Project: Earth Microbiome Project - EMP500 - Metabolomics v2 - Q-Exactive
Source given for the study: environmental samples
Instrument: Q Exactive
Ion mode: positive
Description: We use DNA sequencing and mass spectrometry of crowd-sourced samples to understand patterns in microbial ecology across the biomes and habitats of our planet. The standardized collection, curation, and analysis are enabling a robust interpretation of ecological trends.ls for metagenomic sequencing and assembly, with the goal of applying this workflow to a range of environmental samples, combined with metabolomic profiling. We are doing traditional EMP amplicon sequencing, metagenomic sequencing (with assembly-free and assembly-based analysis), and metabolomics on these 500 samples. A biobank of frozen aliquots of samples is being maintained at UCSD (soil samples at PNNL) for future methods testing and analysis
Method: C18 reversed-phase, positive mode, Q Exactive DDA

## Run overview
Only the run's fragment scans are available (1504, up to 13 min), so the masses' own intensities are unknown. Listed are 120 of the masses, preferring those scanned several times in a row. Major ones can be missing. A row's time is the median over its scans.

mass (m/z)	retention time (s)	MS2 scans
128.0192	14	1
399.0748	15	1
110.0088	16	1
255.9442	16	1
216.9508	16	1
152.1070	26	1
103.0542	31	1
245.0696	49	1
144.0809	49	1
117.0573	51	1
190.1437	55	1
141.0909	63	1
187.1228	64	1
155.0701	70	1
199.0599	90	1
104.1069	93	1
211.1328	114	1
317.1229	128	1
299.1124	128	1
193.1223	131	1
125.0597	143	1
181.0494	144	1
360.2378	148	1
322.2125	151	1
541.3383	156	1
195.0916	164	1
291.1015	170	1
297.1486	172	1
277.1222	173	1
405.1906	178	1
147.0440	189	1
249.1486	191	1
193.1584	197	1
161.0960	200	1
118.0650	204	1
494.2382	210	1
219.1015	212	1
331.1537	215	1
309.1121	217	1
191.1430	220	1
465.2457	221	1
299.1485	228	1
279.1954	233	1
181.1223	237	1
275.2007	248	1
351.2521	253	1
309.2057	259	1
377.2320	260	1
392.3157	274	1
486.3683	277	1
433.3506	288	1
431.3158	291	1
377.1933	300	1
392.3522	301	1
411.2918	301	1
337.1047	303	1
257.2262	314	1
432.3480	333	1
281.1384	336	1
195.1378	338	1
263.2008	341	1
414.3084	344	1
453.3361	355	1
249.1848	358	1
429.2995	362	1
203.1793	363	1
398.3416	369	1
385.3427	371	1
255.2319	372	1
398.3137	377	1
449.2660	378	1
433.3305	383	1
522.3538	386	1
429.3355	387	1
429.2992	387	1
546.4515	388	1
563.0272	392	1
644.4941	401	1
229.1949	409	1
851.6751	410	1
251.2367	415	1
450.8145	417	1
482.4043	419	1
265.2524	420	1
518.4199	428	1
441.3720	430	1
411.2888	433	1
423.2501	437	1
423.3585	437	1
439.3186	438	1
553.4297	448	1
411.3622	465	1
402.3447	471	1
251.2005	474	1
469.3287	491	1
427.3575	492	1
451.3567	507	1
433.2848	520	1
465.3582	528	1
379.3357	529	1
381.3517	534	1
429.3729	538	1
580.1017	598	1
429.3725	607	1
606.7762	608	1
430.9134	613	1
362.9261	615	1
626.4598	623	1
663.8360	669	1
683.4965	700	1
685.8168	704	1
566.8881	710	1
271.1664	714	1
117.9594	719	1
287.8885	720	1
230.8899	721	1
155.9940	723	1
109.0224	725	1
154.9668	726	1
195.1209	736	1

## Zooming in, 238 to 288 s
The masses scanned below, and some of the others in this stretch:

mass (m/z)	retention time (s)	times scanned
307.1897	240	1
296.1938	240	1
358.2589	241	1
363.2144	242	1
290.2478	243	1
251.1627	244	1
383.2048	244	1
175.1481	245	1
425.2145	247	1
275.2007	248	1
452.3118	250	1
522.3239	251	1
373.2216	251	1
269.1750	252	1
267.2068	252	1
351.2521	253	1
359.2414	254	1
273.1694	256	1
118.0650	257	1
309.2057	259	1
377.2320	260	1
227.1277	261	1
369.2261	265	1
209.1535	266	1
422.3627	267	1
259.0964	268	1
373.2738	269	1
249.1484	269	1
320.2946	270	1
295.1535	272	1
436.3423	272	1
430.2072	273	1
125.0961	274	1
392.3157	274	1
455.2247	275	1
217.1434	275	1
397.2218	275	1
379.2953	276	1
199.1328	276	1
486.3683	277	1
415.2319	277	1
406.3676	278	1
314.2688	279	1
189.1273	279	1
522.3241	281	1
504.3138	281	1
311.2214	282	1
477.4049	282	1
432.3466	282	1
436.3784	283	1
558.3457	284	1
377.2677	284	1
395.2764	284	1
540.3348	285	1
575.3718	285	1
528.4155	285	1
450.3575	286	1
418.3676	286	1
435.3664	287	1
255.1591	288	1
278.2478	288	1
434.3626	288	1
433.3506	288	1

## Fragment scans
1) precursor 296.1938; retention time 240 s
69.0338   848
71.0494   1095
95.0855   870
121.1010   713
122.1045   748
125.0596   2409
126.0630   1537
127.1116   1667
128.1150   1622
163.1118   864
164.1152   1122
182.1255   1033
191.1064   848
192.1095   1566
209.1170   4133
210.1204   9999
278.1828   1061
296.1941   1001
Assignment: Tentative composition C17H27O4+. What was isolated is the M+1 isotope of that ion.

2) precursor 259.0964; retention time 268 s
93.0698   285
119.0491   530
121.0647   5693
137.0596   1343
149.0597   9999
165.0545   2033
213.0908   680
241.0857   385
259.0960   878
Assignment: [M+H]+ of C15H14O4: O-Desmethylangolensin, CC(C(=O)c1ccc(O)cc1O)c1ccc(O)cc1.
Ranked candidates for C15H14O4 [M+H]+: O-Desmethylangolensin, CC(C(=O)c1ccc(O)cc1O)c1ccc(O)cc1: 0.97; other: 0.03
Fragment ions: 119.0491 = C8H7O+; 121.0647 = C8H9O+ (piece *C(C)c1ccc(O)cc1); 137.0596 = C8H9O2+; 149.0597 = C9H9O2+ (piece *C(=O)C(C)c1ccc(O)cc1); 165.0545 = C9H9O3+ (piece *C(C)C(=O)c1ccc(O)cc1O); 213.0908 = C14H13O2+; 259.0960 = precursor

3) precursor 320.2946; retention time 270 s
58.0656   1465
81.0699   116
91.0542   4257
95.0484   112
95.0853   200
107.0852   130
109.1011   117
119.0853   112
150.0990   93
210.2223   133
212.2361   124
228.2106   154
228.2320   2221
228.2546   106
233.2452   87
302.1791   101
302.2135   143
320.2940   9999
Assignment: Likely formula C21H38NO ([M]+, ion C21H38NO+).
Ranked candidates for C21H38NO [M]+: benzyl-(12-hydroxydodecyl)-dimethylazanium, C[N+](C)(CCCCCCCCCCCCO)Cc1ccccc1: 0.48; benzyl-(2-hydroxydodecyl)-dimethylazanium, CCCCCCCCCCC(O)C[N+](C)(C)Cc1ccccc1: 0.12; benzyl-(11-hydroxydodecyl)-dimethylazanium, CC(O)CCCCCCCCCC[N+](C)(C)Cc1ccccc1: 0.10; other: 0.30
Fragment ions: 58.0656 = C3H8N+; 91.0542 = C7H7+; 95.0853 = C7H11+; 228.2320 = C14H30NO+; 320.2940 = precursor

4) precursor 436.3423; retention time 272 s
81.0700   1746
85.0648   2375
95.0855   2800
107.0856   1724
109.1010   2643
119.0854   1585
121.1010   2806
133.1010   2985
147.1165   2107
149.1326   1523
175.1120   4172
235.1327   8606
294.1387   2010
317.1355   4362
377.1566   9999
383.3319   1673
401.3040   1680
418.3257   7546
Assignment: Ion formula C26H46NO4+; adduct and structure open.
Fragment ions: 81.0700 = C6H9+; 85.0648 = C5H9O+; 95.0855 = C7H11+; 107.0856 = C8H11+; 109.1010 = C8H13+; 119.0854 = C9H11+; 147.1165 = C11H15+; 149.1326 = C11H17+; 175.1120 = C12H15O+; 235.1327 = C14H19O3+; 401.3040 = C26H41O3+

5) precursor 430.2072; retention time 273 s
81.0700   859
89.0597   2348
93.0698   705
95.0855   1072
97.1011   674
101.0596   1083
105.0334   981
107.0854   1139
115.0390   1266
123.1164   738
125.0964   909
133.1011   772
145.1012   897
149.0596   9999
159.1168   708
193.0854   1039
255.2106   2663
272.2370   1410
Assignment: Tentative composition C20H32NO9+. This scan alone may not settle the call.
Fragment ions: 81.0700 = C6H9+; 89.0597 = C4H9O2+; 93.0698 = C7H9+; 95.0855 = C7H11+; 97.1011 = C7H13+; 101.0596 = C5H9O2+; 105.0334 = C7H5O+; 107.0854 = C8H11+; 115.0390 = C5H7O3+; 123.1164 = C9H15+; 125.0964 = C8H13O+; 145.1012 = C11H13+; 149.0596 = C9H9O2+; 159.1168 = C12H15+; 193.0854 = C11H13O3+; 255.2106 = C19H27+

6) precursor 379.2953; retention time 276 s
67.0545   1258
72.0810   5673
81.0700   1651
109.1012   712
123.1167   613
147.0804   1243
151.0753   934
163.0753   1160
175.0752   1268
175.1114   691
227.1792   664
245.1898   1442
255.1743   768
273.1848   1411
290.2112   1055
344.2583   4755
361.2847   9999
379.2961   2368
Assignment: Likely formula C22H38N2O3 ([M+H]+, ion C22H39N2O3+).
Fragment ions: 67.0545 = C5H7+; 72.0810 = C4H10N+; 81.0700 = C6H9+; 109.1012 = C8H13+; 123.1167 = C9H15+; 147.0804 = C10H11O+; 151.0753 = C9H11O2+; 163.0753 = C10H11O2+; 175.0752 = C11H11O2+; 175.1114 = C12H15O+; 245.1898 = C17H25O+; 290.2112 = C18H28NO2+; 344.2583 = C22H34NO2+; 361.2847 = C22H37N2O2+; 379.2961 = precursor

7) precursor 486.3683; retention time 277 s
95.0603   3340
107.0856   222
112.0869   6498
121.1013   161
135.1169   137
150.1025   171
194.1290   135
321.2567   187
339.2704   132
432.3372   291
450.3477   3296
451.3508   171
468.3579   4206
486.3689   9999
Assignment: Likely formula C29H47N3O3 ([M+H]+, ion C29H48N3O3+). Likely class: Steroids and steroid derivatives.
Ranked candidates for C29H47N3O3 [M+H]+: CC(CCC(=O)NCCc1cnc[nH]1)C1CCC2C3CC(O)C4CC(O)CCC4(C)C3CCC12C (in silico): 0.10; other: 0.90
Fragment ions: 95.0603 = C5H7N2+; 112.0869 = C5H10N3+; 432.3372 = C29H42N3+; 450.3477 = C29H44N3O+; 468.3579 = C29H46N3O2+; 486.3689 = precursor

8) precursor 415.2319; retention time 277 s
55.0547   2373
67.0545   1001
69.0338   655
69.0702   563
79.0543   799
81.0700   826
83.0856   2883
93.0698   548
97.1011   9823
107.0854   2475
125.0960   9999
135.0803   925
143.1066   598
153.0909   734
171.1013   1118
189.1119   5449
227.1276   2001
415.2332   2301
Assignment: Ion formula C21H35O8+; adduct and structure open.
Fragment ions: 55.0547 = C4H7+; 67.0545 = C5H7+; 69.0338 = C4H5O+; 69.0702 = C5H9+; 79.0543 = C6H7+; 81.0700 = C6H9+; 83.0856 = C6H11+; 93.0698 = C7H9+; 97.1011 = C7H13+; 107.0854 = C8H11+; 125.0960 = C8H13O+; 135.0803 = C9H11O+; 143.1066 = C8H15O2+; 153.0909 = C9H13O2+; 171.1013 = C9H15O3+; 189.1119 = C9H17O4+; 227.1276 = C12H19O4+; 415.2332 = precursor

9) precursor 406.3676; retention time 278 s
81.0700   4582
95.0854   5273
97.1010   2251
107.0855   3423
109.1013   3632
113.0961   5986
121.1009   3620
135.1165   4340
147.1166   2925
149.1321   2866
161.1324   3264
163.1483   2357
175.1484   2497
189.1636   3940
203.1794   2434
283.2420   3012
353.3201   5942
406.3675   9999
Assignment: Ion formula C26H48NO2+; adduct and structure open. Likely class: Steroids and steroid derivatives.
Fragment ions: 81.0700 = C6H9+; 95.0854 = C7H11+; 97.1010 = C7H13+; 107.0855 = C8H11+; 109.1013 = C8H13+; 113.0961 = C7H13O+; 135.1165 = C10H15+; 147.1166 = C11H15+; 149.1321 = C11H17+; 161.1324 = C12H17+; 163.1483 = C12H19+; 175.1484 = C13H19+; 189.1636 = C14H21+; 203.1794 = C15H23+; 353.3201 = C26H41+; 406.3675 = precursor

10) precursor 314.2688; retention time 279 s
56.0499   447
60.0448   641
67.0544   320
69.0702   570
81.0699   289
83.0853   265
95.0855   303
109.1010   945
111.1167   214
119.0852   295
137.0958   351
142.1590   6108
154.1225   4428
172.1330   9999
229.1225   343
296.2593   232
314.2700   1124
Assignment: Ion formula C18H36NO3+; adduct and structure open.
Fragment ions: 56.0499 = C3H6N+; 60.0448 = C2H6NO+; 69.0702 = C5H9+; 109.1010 = C8H13+; 142.1590 = C9H20N+; 154.1225 = C9H16NO+; 172.1330 = C9H18NO2+; 314.2700 = precursor

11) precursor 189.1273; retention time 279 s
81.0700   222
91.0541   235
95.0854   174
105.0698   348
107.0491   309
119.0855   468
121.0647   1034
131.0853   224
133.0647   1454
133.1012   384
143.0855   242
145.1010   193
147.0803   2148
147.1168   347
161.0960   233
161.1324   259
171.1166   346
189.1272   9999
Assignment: Ion formula C13H17O+; adduct and structure open.
Fragment ions: 81.0700 = C6H9+; 91.0541 = C7H7+; 95.0854 = C7H11+; 105.0698 = C8H9+; 107.0491 = C7H7O+; 119.0855 = C9H11+; 121.0647 = C8H9O+; 131.0853 = C10H11+; 133.0647 = C9H9O+; 143.0855 = C11H11+; 145.1010 = C11H13+; 147.0803 = C10H11O+; 147.1168 = C11H15+; 161.0960 = C11H13O+; 161.1324 = C12H17+; 171.1166 = C13H15+; 189.1272 = precursor

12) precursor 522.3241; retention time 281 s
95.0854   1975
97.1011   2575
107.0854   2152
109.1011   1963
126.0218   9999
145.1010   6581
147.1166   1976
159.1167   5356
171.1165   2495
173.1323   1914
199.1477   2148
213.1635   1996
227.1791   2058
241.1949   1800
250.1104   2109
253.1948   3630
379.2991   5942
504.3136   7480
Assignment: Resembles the [M+H-2H2O]+ spectrum of Taurocholic acid (CC(CCC(=O)NCCS(=O)(=O)O)C1CCC2C3C(O)CC4CC(O)CCC4(C)C3CC(O)C12C, m/z 480.2778); the precursor differs by +C3H6. That gives C29H48NO5S+. The formula is firmer than the structure.
Fragment ions: 95.0854 = C7H11+; 107.0854 = C8H11+; 109.1011 = C8H13+; 126.0218 = C2H8NO3S+; 145.1010 = C11H13+; 147.1166 = C11H15+; 159.1167 = C12H15+; 171.1165 = C13H15+; 173.1323 = C13H17+; 199.1477 = C15H19+; 213.1635 = C16H21+; 227.1791 = C17H23+; 241.1949 = C18H25+; 250.1104 = C10H20NO4S+; 253.1948 = C19H25+; 379.2991 = C27H39O+; 504.3136 = C29H46NO4S+

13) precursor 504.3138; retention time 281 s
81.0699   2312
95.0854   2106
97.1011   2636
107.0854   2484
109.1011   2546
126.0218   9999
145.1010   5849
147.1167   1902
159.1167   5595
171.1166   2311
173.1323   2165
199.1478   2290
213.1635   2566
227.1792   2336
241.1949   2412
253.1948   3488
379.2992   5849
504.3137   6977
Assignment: Formula only (level 4): ion C29H46NO4S+; adduct uncertain.
Fragment ions: 81.0699 = C6H9+; 95.0854 = C7H11+; 97.1011 = C7H13+; 107.0854 = C8H11+; 109.1011 = C8H13+; 126.0218 = C2H8NO3S+; 145.1010 = C11H13+; 147.1167 = C11H15+; 159.1167 = C12H15+; 171.1166 = C13H15+; 173.1323 = C13H17+; 199.1478 = C15H19+; 213.1635 = C16H21+; 227.1792 = C17H23+; 241.1949 = C18H25+; 253.1948 = C19H25+; 379.2992 = C27H39O+; 504.3137 = precursor

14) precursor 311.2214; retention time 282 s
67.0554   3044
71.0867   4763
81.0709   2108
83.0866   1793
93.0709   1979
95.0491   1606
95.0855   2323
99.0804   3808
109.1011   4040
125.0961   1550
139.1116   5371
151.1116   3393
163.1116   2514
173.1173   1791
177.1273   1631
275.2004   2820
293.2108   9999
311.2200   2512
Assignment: Ion formula C18H31O4+; adduct and structure open.
Fragment ions: 95.0491 = C6H7O+; 95.0855 = C7H11+; 99.0804 = C6H11O+; 109.1011 = C8H13+; 125.0961 = C8H13O+; 139.1116 = C9H15O+; 151.1116 = C10H15O+; 163.1116 = C11H15O+; 173.1173 = C9H17O3+; 177.1273 = C12H17O+; 275.2004 = C18H27O2+; 293.2108 = C18H29O3+; 311.2200 = precursor

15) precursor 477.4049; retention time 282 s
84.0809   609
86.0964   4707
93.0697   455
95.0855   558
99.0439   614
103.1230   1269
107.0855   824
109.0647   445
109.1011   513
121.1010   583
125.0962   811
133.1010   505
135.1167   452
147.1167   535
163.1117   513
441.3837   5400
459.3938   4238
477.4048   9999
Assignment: Likely formula C29H52N2O3 ([M+H]+, ion C29H53N2O3+).
Ranked candidates for C29H52N2O3 [M+H]+: CC(CCC(=O)NCCCCCN)C1CCC2C3CC(O)C4CC(O)CCC4(C)C3CCC12C (in silico): 0.19; other: 0.81
Fragment ions: 84.0809 = C5H10N+; 86.0964 = C5H12N+; 93.0697 = C7H9+; 95.0855 = C7H11+; 99.0439 = C5H7O2+; 103.1230 = C5H15N2+; 107.0855 = C8H11+; 109.0647 = C7H9O+; 109.1011 = C8H13+; 125.0962 = C8H13O+; 135.1167 = C10H15+; 147.1167 = C11H15+; 163.1117 = C11H15O+; 441.3837 = C29H49N2O+; 459.3938 = C29H51N2O2+; 477.4048 = precursor

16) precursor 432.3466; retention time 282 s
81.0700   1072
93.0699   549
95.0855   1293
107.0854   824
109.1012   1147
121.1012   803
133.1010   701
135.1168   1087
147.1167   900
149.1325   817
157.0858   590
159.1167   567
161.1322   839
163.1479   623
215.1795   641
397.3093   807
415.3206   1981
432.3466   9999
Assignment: Ion formula C27H46NO3+; adduct and structure open.
Fragment ions: 81.0700 = C6H9+; 93.0699 = C7H9+; 95.0855 = C7H11+; 107.0854 = C8H11+; 109.1012 = C8H13+; 135.1168 = C10H15+; 147.1167 = C11H15+; 149.1325 = C11H17+; 157.0858 = C8H13O3+; 159.1167 = C12H15+; 161.1322 = C12H17+; 163.1479 = C12H19+; 215.1795 = C16H23+; 397.3093 = C27H41O2+; 415.3206 = C27H43O3+; 432.3466 = precursor

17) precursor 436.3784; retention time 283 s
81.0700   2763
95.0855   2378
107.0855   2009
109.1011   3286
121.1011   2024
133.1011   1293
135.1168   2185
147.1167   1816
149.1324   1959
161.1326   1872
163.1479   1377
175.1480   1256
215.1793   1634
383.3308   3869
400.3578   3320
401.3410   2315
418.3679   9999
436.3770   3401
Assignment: Ion formula C27H50NO3+; adduct and structure open.
Fragment ions: 81.0700 = C6H9+; 95.0855 = C7H11+; 107.0855 = C8H11+; 109.1011 = C8H13+; 135.1168 = C10H15+; 147.1167 = C11H15+; 149.1324 = C11H17+; 161.1326 = C12H17+; 163.1479 = C12H19+; 175.1480 = C13H19+; 215.1793 = C16H23+; 383.3308 = C27H43O+; 400.3578 = C27H46NO+; 401.3410 = C27H45O2+; 418.3679 = C27H48NO2+; 436.3770 = precursor

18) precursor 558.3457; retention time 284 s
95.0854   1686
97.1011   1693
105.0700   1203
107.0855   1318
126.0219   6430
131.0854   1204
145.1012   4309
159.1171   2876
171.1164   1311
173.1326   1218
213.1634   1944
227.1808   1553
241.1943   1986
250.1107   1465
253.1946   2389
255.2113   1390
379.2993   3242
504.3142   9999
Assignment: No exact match. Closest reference: a known compound, CC(CCCNCCS(=O)(=O)O)C1CCC2C3C(O)CC4CC(O)CCC4(C)C3CC(O)C12C ([M+H]+ 502.3197), shifted by +56.0262 (+C3H4O). So [M+H]+ of C29H51NO7S. The link is tentative.
Fragment ions: 95.0854 = C7H11+; 105.0700 = C8H9+; 107.0855 = C8H11+; 126.0219 = C2H8NO3S+; 131.0854 = C10H11+; 145.1012 = C11H13+; 159.1171 = C12H15+; 171.1164 = C13H15+; 173.1326 = C13H17+; 213.1634 = C16H21+; 250.1107 = C10H20NO4S+; 253.1946 = C19H25+; 379.2993 = C27H39O+; 504.3142 = C29H46NO4S+

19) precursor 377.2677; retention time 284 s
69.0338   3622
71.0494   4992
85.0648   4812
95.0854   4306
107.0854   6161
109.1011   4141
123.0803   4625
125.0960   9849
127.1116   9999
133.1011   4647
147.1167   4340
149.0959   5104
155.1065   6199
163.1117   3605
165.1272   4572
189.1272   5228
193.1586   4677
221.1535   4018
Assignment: Ion formula C23H37O4+; adduct and structure open. This ion alone may not settle the call.
Fragment ions: 69.0338 = C4H5O+; 71.0494 = C4H7O+; 85.0648 = C5H9O+; 95.0854 = C7H11+; 107.0854 = C8H11+; 109.1011 = C8H13+; 123.0803 = C8H11O+; 125.0960 = C8H13O+; 127.1116 = C8H15O+; 147.1167 = C11H15+; 149.0959 = C10H13O+; 155.1065 = C9H15O2+; 163.1117 = C11H15O+; 165.1272 = C11H17O+; 189.1272 = C13H17O+; 193.1586 = C13H21O+; 221.1535 = C14H21O2+

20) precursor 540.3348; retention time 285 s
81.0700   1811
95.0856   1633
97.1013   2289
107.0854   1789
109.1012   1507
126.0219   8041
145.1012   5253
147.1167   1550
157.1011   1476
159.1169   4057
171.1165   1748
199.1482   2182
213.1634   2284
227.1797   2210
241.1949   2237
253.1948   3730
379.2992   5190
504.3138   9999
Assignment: Appears at about the same time as scan 18, and together they fit one molecule, C29H51NO7S, as [M+H]+ there and [M+H-H2O]+ here. That would make the ion C29H50NO6S+.
Fragment ions: 81.0700 = C6H9+; 95.0856 = C7H11+; 97.1013 = C7H13+; 107.0854 = C8H11+; 109.1012 = C8H13+; 126.0219 = C2H8NO3S+; 145.1012 = C11H13+; 147.1167 = C11H15+; 157.1011 = C12H13+; 159.1169 = C12H15+; 171.1165 = C13H15+; 199.1482 = C15H19+; 213.1634 = C16H21+; 227.1797 = C17H23+; 241.1949 = C18H25+; 253.1948 = C19H25+; 379.2992 = C27H39O+

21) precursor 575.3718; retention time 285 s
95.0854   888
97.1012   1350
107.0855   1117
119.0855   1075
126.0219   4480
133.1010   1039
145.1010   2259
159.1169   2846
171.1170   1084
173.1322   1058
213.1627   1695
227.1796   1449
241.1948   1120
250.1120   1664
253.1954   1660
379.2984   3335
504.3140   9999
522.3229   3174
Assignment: Appears at about the same time as scan 18, and the two masses fit one molecule, C29H51NO7S, as [M+H]+ there and [M+NH4]+ here. The ion is then C29H55N2O7S+.
Fragment ions: 95.0854 = C7H11+; 97.1012 = C7H13+; 107.0855 = C8H11+; 119.0855 = C9H11+; 145.1010 = C11H13+; 159.1169 = C12H15+; 171.1170 = C13H15+; 173.1322 = C13H17+; 213.1627 = C16H21+; 227.1796 = C17H23+; 241.1948 = C18H25+; 253.1954 = C19H25+; 504.3140 = C29H46NO4S+; 522.3229 = C29H48NO5S+

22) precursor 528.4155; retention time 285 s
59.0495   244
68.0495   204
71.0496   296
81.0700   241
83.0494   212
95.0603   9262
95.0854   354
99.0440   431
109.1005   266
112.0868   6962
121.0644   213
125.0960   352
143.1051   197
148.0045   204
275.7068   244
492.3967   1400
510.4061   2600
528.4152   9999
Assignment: Likely formula C32H53N3O3 ([M+H]+, ion C32H54N3O3+).
Ranked candidates for C32H53N3O3 [M+H]+: CC(CCCC(C)C1CCC2C3C(O)CC4CC(O)CCC4(C)C3CCC12C)C(=O)NCCc1cnc[nH]1 (in silico): 0.07; CCC1C(O)C2C3CCC(C(C)CC(C)C(=O)NCCc4cnc[nH]4)C3(C)CCC2C2(C)CCC(O)CC12 (in silico): 0.06; other: 0.87
Fragment ions: 95.0603 = C5H7N2+; 99.0440 = C5H7O2+; 112.0868 = C5H10N3+; 510.4061 = C32H52N3O2+; 528.4152 = precursor

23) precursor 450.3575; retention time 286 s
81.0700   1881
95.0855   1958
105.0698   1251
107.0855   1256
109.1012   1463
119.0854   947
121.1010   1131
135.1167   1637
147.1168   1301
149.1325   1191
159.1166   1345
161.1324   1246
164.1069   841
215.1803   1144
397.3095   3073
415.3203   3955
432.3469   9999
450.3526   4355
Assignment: Ion formula C27H48NO4+; adduct and structure open.
Fragment ions: 81.0700 = C6H9+; 95.0855 = C7H11+; 105.0698 = C8H9+; 107.0855 = C8H11+; 109.1012 = C8H13+; 119.0854 = C9H11+; 135.1167 = C10H15+; 147.1168 = C11H15+; 149.1325 = C11H17+; 159.1166 = C12H15+; 161.1324 = C12H17+; 164.1069 = C10H14NO+; 215.1803 = C16H23+; 397.3095 = C27H41O2+; 415.3203 = C27H43O3+; 432.3469 = C27H46NO3+; 450.3526 = precursor

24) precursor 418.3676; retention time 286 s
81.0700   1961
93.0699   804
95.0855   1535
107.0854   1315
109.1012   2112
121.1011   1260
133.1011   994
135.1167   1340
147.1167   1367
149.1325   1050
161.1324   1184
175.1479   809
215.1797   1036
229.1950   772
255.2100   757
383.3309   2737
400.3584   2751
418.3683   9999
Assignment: Ion formula C27H48NO2+; adduct and structure open.
Fragment ions: 81.0700 = C6H9+; 93.0699 = C7H9+; 95.0855 = C7H11+; 107.0854 = C8H11+; 109.1012 = C8H13+; 135.1167 = C10H15+; 147.1167 = C11H15+; 149.1325 = C11H17+; 161.1324 = C12H17+; 175.1479 = C13H19+; 215.1797 = C16H23+; 229.1950 = C17H25+; 383.3309 = C27H43O+; 400.3584 = C27H46NO+; 418.3683 = precursor

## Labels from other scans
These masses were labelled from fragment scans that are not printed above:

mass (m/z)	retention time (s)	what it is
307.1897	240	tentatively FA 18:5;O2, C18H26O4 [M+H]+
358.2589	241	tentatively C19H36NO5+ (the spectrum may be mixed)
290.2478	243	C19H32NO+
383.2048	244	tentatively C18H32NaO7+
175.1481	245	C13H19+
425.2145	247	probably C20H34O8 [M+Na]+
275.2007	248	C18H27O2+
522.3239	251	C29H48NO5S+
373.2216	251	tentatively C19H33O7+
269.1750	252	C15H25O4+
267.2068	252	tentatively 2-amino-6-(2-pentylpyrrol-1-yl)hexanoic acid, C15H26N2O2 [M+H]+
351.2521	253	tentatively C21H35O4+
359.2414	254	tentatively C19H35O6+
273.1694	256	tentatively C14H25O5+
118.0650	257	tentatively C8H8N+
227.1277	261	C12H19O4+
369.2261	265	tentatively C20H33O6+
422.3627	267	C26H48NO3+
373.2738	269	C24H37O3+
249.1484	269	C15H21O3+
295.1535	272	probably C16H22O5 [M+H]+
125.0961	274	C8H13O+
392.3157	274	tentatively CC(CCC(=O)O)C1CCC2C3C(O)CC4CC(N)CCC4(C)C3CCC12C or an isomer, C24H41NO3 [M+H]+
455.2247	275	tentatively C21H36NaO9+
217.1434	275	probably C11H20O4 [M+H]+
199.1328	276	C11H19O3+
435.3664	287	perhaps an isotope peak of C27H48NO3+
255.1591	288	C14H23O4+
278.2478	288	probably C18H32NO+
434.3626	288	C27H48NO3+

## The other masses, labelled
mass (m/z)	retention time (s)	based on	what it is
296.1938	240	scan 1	perhaps an isotope peak of C17H27O4+
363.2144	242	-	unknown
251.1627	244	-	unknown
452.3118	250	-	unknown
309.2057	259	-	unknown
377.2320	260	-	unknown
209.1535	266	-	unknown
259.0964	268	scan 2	O-Desmethylangolensin, C15H14O4 [M+H]+
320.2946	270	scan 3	probably C21H38NO [M]+
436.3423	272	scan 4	C26H46NO4+
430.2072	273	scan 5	tentatively C20H32NO9+
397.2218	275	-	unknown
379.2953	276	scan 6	probably C22H38N2O3 [M+H]+
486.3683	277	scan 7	probably C29H47N3O3 [M+H]+
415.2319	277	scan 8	C21H35O8+
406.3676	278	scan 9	C26H48NO2+
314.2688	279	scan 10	C18H36NO3+
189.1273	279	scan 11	C13H17O+
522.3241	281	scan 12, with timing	probably [M+H-2H2O]+ of the molecule that gives 558.3457 (C29H51NO7S)
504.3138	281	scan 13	C29H46NO4S+
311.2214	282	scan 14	C18H31O4+
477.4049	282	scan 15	probably C29H52N2O3 [M+H]+
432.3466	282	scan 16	C27H46NO3+
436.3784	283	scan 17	C27H50NO3+
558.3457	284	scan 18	probably C29H51NO7S [M+H]+
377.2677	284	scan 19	probably C23H37O4+
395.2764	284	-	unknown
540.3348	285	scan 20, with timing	probably [M+H-H2O]+ of the molecule that gives 558.3457 (C29H51NO7S)
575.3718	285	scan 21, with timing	probably [M+NH4]+ of the molecule that gives 558.3457 (C29H51NO7S)
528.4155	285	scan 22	probably C32H53N3O3 [M+H]+
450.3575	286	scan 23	C27H48NO4+
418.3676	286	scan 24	C27H48NO2+
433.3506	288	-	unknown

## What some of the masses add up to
- At 284 s, 4 masses probably come from one molecule, C29H51NO7S: 558.3457 [M+H]+, 575.3718 [M+NH4]+, 540.3348 [M+H-H2O]+ and 522.3241 [M+H-2H2O]+.